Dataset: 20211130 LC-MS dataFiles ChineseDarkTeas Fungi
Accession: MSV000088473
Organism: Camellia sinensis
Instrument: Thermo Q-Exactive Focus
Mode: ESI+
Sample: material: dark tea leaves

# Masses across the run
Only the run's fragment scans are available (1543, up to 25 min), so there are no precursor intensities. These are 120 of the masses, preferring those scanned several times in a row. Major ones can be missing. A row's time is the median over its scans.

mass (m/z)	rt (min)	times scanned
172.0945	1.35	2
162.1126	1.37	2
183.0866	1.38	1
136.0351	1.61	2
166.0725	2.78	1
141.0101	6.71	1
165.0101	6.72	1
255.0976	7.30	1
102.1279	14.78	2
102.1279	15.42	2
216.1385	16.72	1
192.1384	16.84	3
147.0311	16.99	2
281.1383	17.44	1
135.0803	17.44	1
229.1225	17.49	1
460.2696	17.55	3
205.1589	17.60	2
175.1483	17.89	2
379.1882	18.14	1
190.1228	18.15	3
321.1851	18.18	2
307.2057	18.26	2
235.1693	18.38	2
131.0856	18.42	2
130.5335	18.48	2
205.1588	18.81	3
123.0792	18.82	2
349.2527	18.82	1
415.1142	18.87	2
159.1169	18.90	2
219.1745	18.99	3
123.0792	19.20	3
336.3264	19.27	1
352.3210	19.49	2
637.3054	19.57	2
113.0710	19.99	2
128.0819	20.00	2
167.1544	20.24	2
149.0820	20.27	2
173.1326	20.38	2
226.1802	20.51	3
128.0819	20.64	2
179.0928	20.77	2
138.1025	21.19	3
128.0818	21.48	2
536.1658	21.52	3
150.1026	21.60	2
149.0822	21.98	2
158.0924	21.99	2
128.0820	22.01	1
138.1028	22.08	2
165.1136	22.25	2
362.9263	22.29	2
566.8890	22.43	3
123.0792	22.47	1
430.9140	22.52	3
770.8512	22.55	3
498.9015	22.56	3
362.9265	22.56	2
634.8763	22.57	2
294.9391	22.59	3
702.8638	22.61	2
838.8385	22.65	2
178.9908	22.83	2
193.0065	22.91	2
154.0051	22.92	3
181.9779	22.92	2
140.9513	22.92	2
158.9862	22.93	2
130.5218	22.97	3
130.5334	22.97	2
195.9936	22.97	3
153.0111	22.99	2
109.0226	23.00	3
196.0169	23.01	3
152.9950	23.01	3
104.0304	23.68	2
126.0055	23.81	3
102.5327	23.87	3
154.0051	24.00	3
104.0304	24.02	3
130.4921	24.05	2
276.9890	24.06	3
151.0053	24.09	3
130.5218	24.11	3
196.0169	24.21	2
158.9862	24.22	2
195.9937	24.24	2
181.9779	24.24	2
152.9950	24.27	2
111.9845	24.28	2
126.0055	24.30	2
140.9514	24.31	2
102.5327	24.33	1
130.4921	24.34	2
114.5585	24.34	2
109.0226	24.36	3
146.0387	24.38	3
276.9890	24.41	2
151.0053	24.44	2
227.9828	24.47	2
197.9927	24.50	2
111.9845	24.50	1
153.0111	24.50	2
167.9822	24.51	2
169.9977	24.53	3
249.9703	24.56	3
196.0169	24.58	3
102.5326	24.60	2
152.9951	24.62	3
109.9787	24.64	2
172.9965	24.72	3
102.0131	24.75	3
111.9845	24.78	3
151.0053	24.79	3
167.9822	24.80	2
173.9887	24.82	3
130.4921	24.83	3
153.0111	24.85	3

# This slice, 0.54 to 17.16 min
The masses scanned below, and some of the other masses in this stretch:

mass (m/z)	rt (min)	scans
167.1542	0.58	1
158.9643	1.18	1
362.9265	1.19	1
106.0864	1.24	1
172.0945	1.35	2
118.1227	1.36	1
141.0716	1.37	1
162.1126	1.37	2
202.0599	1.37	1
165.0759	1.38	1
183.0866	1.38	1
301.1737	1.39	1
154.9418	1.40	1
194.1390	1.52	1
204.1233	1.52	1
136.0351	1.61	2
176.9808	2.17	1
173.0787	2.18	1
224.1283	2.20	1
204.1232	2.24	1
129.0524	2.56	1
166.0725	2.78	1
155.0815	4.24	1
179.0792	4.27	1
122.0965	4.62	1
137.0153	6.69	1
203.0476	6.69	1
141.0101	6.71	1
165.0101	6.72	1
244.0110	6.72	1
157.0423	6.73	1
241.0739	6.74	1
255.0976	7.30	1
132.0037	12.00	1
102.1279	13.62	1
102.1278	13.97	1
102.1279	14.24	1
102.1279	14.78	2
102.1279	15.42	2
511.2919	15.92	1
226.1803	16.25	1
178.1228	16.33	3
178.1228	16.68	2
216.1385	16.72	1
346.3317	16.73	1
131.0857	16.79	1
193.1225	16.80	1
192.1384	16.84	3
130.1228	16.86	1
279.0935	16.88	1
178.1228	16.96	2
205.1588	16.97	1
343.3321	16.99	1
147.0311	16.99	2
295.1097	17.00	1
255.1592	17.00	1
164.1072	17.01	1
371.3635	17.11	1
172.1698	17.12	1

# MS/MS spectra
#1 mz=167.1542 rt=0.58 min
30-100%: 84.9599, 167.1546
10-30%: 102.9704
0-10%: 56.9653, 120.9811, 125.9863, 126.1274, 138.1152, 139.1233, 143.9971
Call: Tentative composition C10H19N2+. The call may need more than this one scan. Some main peaks are unassigned, so the spectrum may be mixed.

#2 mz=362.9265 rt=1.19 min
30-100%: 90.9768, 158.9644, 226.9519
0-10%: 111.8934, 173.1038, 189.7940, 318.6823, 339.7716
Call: Reads as salt cluster ion. Estimated probability 0.80.

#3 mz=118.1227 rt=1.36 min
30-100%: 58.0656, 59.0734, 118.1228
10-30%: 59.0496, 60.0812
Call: Fragments: 60.0812 C3H10N+, 59.0496 C3H7O+, 58.0656 C3H8N+. [M]+ of C6H16NO; best candidate, uncertain: 2-methylcholine, CC(O)C[N+](C)(C)C. Estimated probability 0.64. Likely class: Organonitrogen compounds.
Ranked candidates for C6H16NO [M]+: 2-methylcholine, CC(O)C[N+](C)(C)C: 64%; 3-hydroxypropyl(trimethyl)azanium, C[N+](C)(C)CCCO: 7%; none of these: 29%

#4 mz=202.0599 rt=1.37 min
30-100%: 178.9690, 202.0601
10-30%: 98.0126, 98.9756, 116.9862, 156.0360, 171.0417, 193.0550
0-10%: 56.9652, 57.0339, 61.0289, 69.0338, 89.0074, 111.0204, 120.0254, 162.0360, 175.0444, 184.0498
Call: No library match. No formula scored well. Mass differences fit H2O to 184.0498. Low-mass fragments fit 69.0338 C4H5O+, 61.0289 C2H5O2+, 57.0339 C3H5O+.

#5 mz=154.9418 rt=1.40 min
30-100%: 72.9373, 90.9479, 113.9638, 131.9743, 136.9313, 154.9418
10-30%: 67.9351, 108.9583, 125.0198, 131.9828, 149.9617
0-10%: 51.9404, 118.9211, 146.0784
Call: Reads as inorganic or metal-containing ion. Estimated probability 0.80.

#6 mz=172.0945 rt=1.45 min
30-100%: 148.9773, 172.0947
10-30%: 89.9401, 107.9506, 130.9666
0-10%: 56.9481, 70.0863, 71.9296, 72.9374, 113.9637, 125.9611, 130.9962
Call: Reads as inorganic or metal-containing ion. This scan alone may not settle the call. Estimated probability 0.78.

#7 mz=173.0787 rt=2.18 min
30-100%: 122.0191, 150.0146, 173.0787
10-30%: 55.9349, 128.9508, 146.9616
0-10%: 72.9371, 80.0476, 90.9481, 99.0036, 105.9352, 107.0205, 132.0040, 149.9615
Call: Tentative composition C6H14NaO4+. The call may need more than this one scan. Some main peaks are unassigned, so the spectrum may be mixed.

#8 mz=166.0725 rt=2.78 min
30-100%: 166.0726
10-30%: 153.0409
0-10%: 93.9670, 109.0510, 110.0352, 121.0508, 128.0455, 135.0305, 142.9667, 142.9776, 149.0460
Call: Likely formula C6H7N5O ([M+H]+, ion C6H8N5O+).

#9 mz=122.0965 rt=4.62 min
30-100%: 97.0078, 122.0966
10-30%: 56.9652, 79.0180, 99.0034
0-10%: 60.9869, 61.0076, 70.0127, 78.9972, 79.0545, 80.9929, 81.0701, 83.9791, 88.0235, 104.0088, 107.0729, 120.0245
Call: Tentative composition C8H12N+. The call may need more than this one scan.

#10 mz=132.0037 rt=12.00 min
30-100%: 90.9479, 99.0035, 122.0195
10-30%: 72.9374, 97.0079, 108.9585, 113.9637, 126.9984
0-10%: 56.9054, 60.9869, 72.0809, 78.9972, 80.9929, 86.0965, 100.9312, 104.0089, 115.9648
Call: Reads as inorganic or metal-containing ion. This scan alone may not settle the call. Estimated probability 0.78.

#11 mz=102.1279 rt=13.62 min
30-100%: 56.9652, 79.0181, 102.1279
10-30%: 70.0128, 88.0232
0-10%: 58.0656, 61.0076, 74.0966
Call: Tentative composition C6H16N+. The call may need more than this one scan. Some main peaks are unassigned, so the spectrum may be mixed.

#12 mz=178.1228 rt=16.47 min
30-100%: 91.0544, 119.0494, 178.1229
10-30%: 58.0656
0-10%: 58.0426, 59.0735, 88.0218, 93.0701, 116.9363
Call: Assigned ions: 119.0494 C8H7O+, 91.0544 C7H7+, 58.0656 C3H8N+. Ion formula C11H16NO+; adduct and structure open. Estimated probability 1.00. Likely class: Benzene and substituted derivatives.
Ranked candidates for C11H16NO [M]+: (3-formylphenyl)methyl-trimethylazanium, C[N+](C)(C)Cc1cccc(C=O)c1: 34%; (2-formylphenyl)methyl-trimethylazanium, C[N+](C)(C)Cc1ccccc1C=O: 27%; trimethyl(phenacyl)azanium, C[N+](C)(C)CC(=O)c1ccccc1: 16%; (4-formylphenyl)methyl-trimethylazanium, C[N+](C)(C)Cc1ccc(C=O)cc1: 4%; none of these: 19%

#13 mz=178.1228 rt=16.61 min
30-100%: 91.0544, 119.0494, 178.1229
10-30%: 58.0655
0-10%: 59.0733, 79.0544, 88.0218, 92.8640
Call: Ion formula C11H16NO+; adduct and structure open. Estimated probability 1.00.
Ranked candidates for C11H16NO [M]+: (3-formylphenyl)methyl-trimethylazanium, C[N+](C)(C)Cc1cccc(C=O)c1: 34%; (2-formylphenyl)methyl-trimethylazanium, C[N+](C)(C)Cc1ccccc1C=O: 27%; trimethyl(phenacyl)azanium, C[N+](C)(C)CC(=O)c1ccccc1: 16%; (4-formylphenyl)methyl-trimethylazanium, C[N+](C)(C)Cc1ccc(C=O)cc1: 4%; none of these: 19%

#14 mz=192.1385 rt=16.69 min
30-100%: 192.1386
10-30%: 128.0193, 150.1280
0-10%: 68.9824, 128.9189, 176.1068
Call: Assigned ions: 176.1068 C11H14NO+, 150.1280 C10H16N+. Likely formula C12H17NO ([M+H]+, ion C12H18NO+). Estimated probability 0.94.

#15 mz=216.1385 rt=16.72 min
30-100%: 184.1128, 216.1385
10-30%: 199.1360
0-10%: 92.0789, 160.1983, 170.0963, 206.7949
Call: Assigned product ions: 184.1128 C13H14N+, 170.0963 C12H12N+. Likely formula C14H17NO ([M+H]+, ion C14H18NO+). Estimated probability 0.85. Likely class: Quinolines and derivatives.

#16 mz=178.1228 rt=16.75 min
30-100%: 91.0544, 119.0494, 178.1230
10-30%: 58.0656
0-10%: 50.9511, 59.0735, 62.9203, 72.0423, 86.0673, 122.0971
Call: Peaks explained: 119.0494 C8H7O+, 91.0544 C7H7+, 58.0656 C3H8N+. Ion formula C11H16NO+; adduct and structure open. Estimated probability 1.00.
Ranked candidates for C11H16NO [M]+: (3-formylphenyl)methyl-trimethylazanium, C[N+](C)(C)Cc1cccc(C=O)c1: 34%; (2-formylphenyl)methyl-trimethylazanium, C[N+](C)(C)Cc1ccccc1C=O: 27%; trimethyl(phenacyl)azanium, C[N+](C)(C)CC(=O)c1ccccc1: 16%; (4-formylphenyl)methyl-trimethylazanium, C[N+](C)(C)Cc1ccc(C=O)cc1: 4%; none of these: 19%

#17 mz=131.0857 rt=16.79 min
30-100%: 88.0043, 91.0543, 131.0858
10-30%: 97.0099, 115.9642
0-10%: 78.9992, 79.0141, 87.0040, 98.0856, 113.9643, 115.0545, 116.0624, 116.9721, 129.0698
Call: Peaks explained: 115.0545 C9H7+, 91.0543 C7H7+. Tentative composition C10H11+.

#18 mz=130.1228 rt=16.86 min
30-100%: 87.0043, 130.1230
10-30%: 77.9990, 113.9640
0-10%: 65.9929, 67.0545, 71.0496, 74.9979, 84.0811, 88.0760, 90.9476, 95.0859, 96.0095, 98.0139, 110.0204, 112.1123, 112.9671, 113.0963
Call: Likely formula C7H15NO ([M+H]+, ion C7H16NO+).

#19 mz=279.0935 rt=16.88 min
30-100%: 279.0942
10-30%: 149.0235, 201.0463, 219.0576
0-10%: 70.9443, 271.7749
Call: Tentative composition C18H16OP+.

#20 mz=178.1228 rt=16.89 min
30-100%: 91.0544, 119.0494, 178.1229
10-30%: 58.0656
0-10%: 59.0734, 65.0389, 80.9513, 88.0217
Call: Fragment formulas: 119.0494 C8H7O+, 91.0544 C7H7+, 58.0656 C3H8N+. Ion formula C11H16NO+; adduct and structure open. Estimated probability 1.00. Likely class: Benzene and substituted derivatives.
Ranked candidates for C11H16NO [M]+: (3-formylphenyl)methyl-trimethylazanium, C[N+](C)(C)Cc1cccc(C=O)c1: 34%; (2-formylphenyl)methyl-trimethylazanium, C[N+](C)(C)Cc1ccccc1C=O: 27%; trimethyl(phenacyl)azanium, C[N+](C)(C)CC(=O)c1ccccc1: 16%; (4-formylphenyl)methyl-trimethylazanium, C[N+](C)(C)Cc1ccc(C=O)cc1: 4%; none of these: 19%

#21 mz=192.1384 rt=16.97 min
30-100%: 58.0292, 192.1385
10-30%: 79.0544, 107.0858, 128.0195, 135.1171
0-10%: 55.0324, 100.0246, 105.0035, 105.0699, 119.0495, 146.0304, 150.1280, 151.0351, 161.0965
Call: Peaks explained: 135.1171 C10H15+, 107.0858 C8H11+, 58.0292 C2H4NO+. Likely formula C12H17NO ([M+H]+, ion C12H18NO+). Estimated probability 0.97. Likely class: Benzene and substituted derivatives.
Ranked candidates for C12H17NO [M+H]+: 3,4-diethyl-N-methylbenzamide, CCc1ccc(C(=O)NC)cc1CC: 8%; 3,5-diethyl-N-methylbenzamide, CCc1cc(CC)cc(C(=O)NC)c1: 6%; none of these: 86%

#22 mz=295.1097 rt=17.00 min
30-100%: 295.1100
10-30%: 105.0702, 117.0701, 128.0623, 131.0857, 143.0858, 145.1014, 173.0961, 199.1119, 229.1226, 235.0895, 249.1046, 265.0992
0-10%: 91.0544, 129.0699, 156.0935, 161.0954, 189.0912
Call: Tentative composition C16H20ClO3+. Estimated probability 0.71.

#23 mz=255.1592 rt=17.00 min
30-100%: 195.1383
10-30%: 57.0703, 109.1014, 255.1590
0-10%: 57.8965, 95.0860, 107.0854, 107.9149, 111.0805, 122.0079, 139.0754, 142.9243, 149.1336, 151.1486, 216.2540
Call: Peaks explained: 195.1383 C12H19O2+, 109.1014 C8H13+, 57.0703 C4H9+. Likely formula C14H22O4 ([M+H]+, ion C14H23O4+). Estimated probability 0.87.

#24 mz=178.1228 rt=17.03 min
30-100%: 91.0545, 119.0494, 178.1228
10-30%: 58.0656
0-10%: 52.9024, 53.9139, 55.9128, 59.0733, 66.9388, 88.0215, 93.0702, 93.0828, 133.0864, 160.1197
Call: Assigned ions: 119.0494 C8H7O+, 91.0545 C7H7+, 58.0656 C3H8N+. Ion formula C11H16NO+; adduct and structure open. Estimated probability 1.00.
Ranked candidates for C11H16NO [M]+: (3-formylphenyl)methyl-trimethylazanium, C[N+](C)(C)Cc1cccc(C=O)c1: 34%; (2-formylphenyl)methyl-trimethylazanium, C[N+](C)(C)Cc1ccccc1C=O: 27%; trimethyl(phenacyl)azanium, C[N+](C)(C)CC(=O)c1ccccc1: 16%; (4-formylphenyl)methyl-trimethylazanium, C[N+](C)(C)Cc1ccc(C=O)cc1: 4%; none of these: 19%

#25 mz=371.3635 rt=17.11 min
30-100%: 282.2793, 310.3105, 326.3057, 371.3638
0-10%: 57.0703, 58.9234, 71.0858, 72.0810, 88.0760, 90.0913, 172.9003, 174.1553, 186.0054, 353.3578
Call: Likely formula C22H46N2O2 ([M+H]+, ion C22H47N2O2+). Estimated probability 0.73.
Ranked candidates for C22H46N2O2 [M+H]+: N-[2-(2-hydroxyethylamino)ethyl]octadecanamide, CCCCCCCCCCCCCCCCCC(=O)NCCNCCO: 17%; N-[2-(dimethylamino)ethyl]-N-(2-hydroxyethyl)hexadecanamide, CCCCCCCCCCCCCCCC(=O)N(CCO)CCN(C)C: 7%; N,N-dimethyl-2-(octadecanoylamino)ethanamine oxide, CCCCCCCCCCCCCCCCCC(=O)NCC[N+](C)(C)[O-]: 5%; none of these: 71%

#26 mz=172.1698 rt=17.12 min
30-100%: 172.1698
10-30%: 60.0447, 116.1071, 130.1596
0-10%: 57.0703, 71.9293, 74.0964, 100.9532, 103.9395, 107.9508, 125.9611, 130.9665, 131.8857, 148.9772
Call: [M+H]+ of C10H21NO; best candidate, uncertain: N,N-Dibutylacetamide, CCCCN(CCCC)C(C)=O. Estimated probability 0.65. Likely class: Carboxylic acids and derivatives.
Ranked candidates for C10H21NO [M+H]+: N,N-Dibutylacetamide, CCCCN(CCCC)C(C)=O: 65%; none of these: 35%

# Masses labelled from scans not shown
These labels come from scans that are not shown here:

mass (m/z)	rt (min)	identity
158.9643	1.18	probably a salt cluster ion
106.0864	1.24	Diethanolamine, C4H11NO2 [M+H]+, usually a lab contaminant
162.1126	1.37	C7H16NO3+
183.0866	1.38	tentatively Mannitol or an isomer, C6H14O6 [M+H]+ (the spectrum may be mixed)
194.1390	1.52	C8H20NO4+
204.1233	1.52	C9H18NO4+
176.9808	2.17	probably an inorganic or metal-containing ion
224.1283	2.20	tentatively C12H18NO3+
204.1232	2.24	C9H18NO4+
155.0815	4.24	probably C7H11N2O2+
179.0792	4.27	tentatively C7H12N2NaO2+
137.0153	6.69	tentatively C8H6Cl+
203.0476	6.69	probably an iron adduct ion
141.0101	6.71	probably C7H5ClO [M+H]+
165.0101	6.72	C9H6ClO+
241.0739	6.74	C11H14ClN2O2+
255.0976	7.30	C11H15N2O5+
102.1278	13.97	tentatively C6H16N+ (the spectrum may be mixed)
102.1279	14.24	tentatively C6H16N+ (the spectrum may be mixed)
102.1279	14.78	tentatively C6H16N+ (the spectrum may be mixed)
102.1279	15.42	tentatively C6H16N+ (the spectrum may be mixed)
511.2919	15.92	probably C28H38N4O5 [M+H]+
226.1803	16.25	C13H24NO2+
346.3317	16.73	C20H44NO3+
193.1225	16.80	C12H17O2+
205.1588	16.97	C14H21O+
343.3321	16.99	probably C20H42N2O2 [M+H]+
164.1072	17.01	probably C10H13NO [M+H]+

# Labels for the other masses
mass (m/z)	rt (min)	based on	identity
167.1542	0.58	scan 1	tentatively C10H19N2+ (the spectrum may be mixed)
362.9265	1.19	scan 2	probably a salt cluster ion
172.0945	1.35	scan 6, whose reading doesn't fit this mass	unlabelled
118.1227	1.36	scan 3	tentatively 2-methylcholine, C6H16NO [M]+
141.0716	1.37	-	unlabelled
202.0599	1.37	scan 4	unlabelled
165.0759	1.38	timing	probably [M+H-H2O]+ of the molecule that gives 183.0866 (tentatively Mannitol or an isomer)
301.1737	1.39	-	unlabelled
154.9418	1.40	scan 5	probably an inorganic or metal-containing ion
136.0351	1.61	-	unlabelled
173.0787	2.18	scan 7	tentatively C6H14NaO4+ (the spectrum may be mixed)
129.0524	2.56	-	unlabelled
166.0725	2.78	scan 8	probably C6H7N5O [M+H]+
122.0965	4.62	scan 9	tentatively C8H12N+
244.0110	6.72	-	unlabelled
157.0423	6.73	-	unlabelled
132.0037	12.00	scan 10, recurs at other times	probably an inorganic or metal-containing ion (perhaps background, or a peak's tail)
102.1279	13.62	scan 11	tentatively C6H16N+ (the spectrum may be mixed)
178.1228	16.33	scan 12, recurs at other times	C11H16NO+ (perhaps background, or a peak's tail)
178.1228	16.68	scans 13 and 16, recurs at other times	C11H16NO+ (perhaps background, or a peak's tail)
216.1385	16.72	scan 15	probably C14H17NO [M+H]+
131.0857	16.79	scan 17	tentatively C10H11+
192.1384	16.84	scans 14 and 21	probably C12H17NO [M+H]+
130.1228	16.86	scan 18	probably C7H15NO [M+H]+
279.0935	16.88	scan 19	tentatively C18H16OP+
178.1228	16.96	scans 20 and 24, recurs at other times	C11H16NO+ (perhaps background, or a peak's tail)
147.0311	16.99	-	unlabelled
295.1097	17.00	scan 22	tentatively C16H20ClO3+
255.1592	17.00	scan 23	probably C14H22O4 [M+H]+
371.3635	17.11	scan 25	probably C22H46N2O2 [M+H]+
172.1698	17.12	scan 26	tentatively N,N-Dibutylacetamide, C10H21NO [M+H]+, usually a lab contaminant

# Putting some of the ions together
- At 1.38 min, 2 masses probably come from one molecule, tentatively Mannitol or an isomer (C6H14O6): 183.0866 [M+H]+ and 165.0759 [M+H-H2O]+.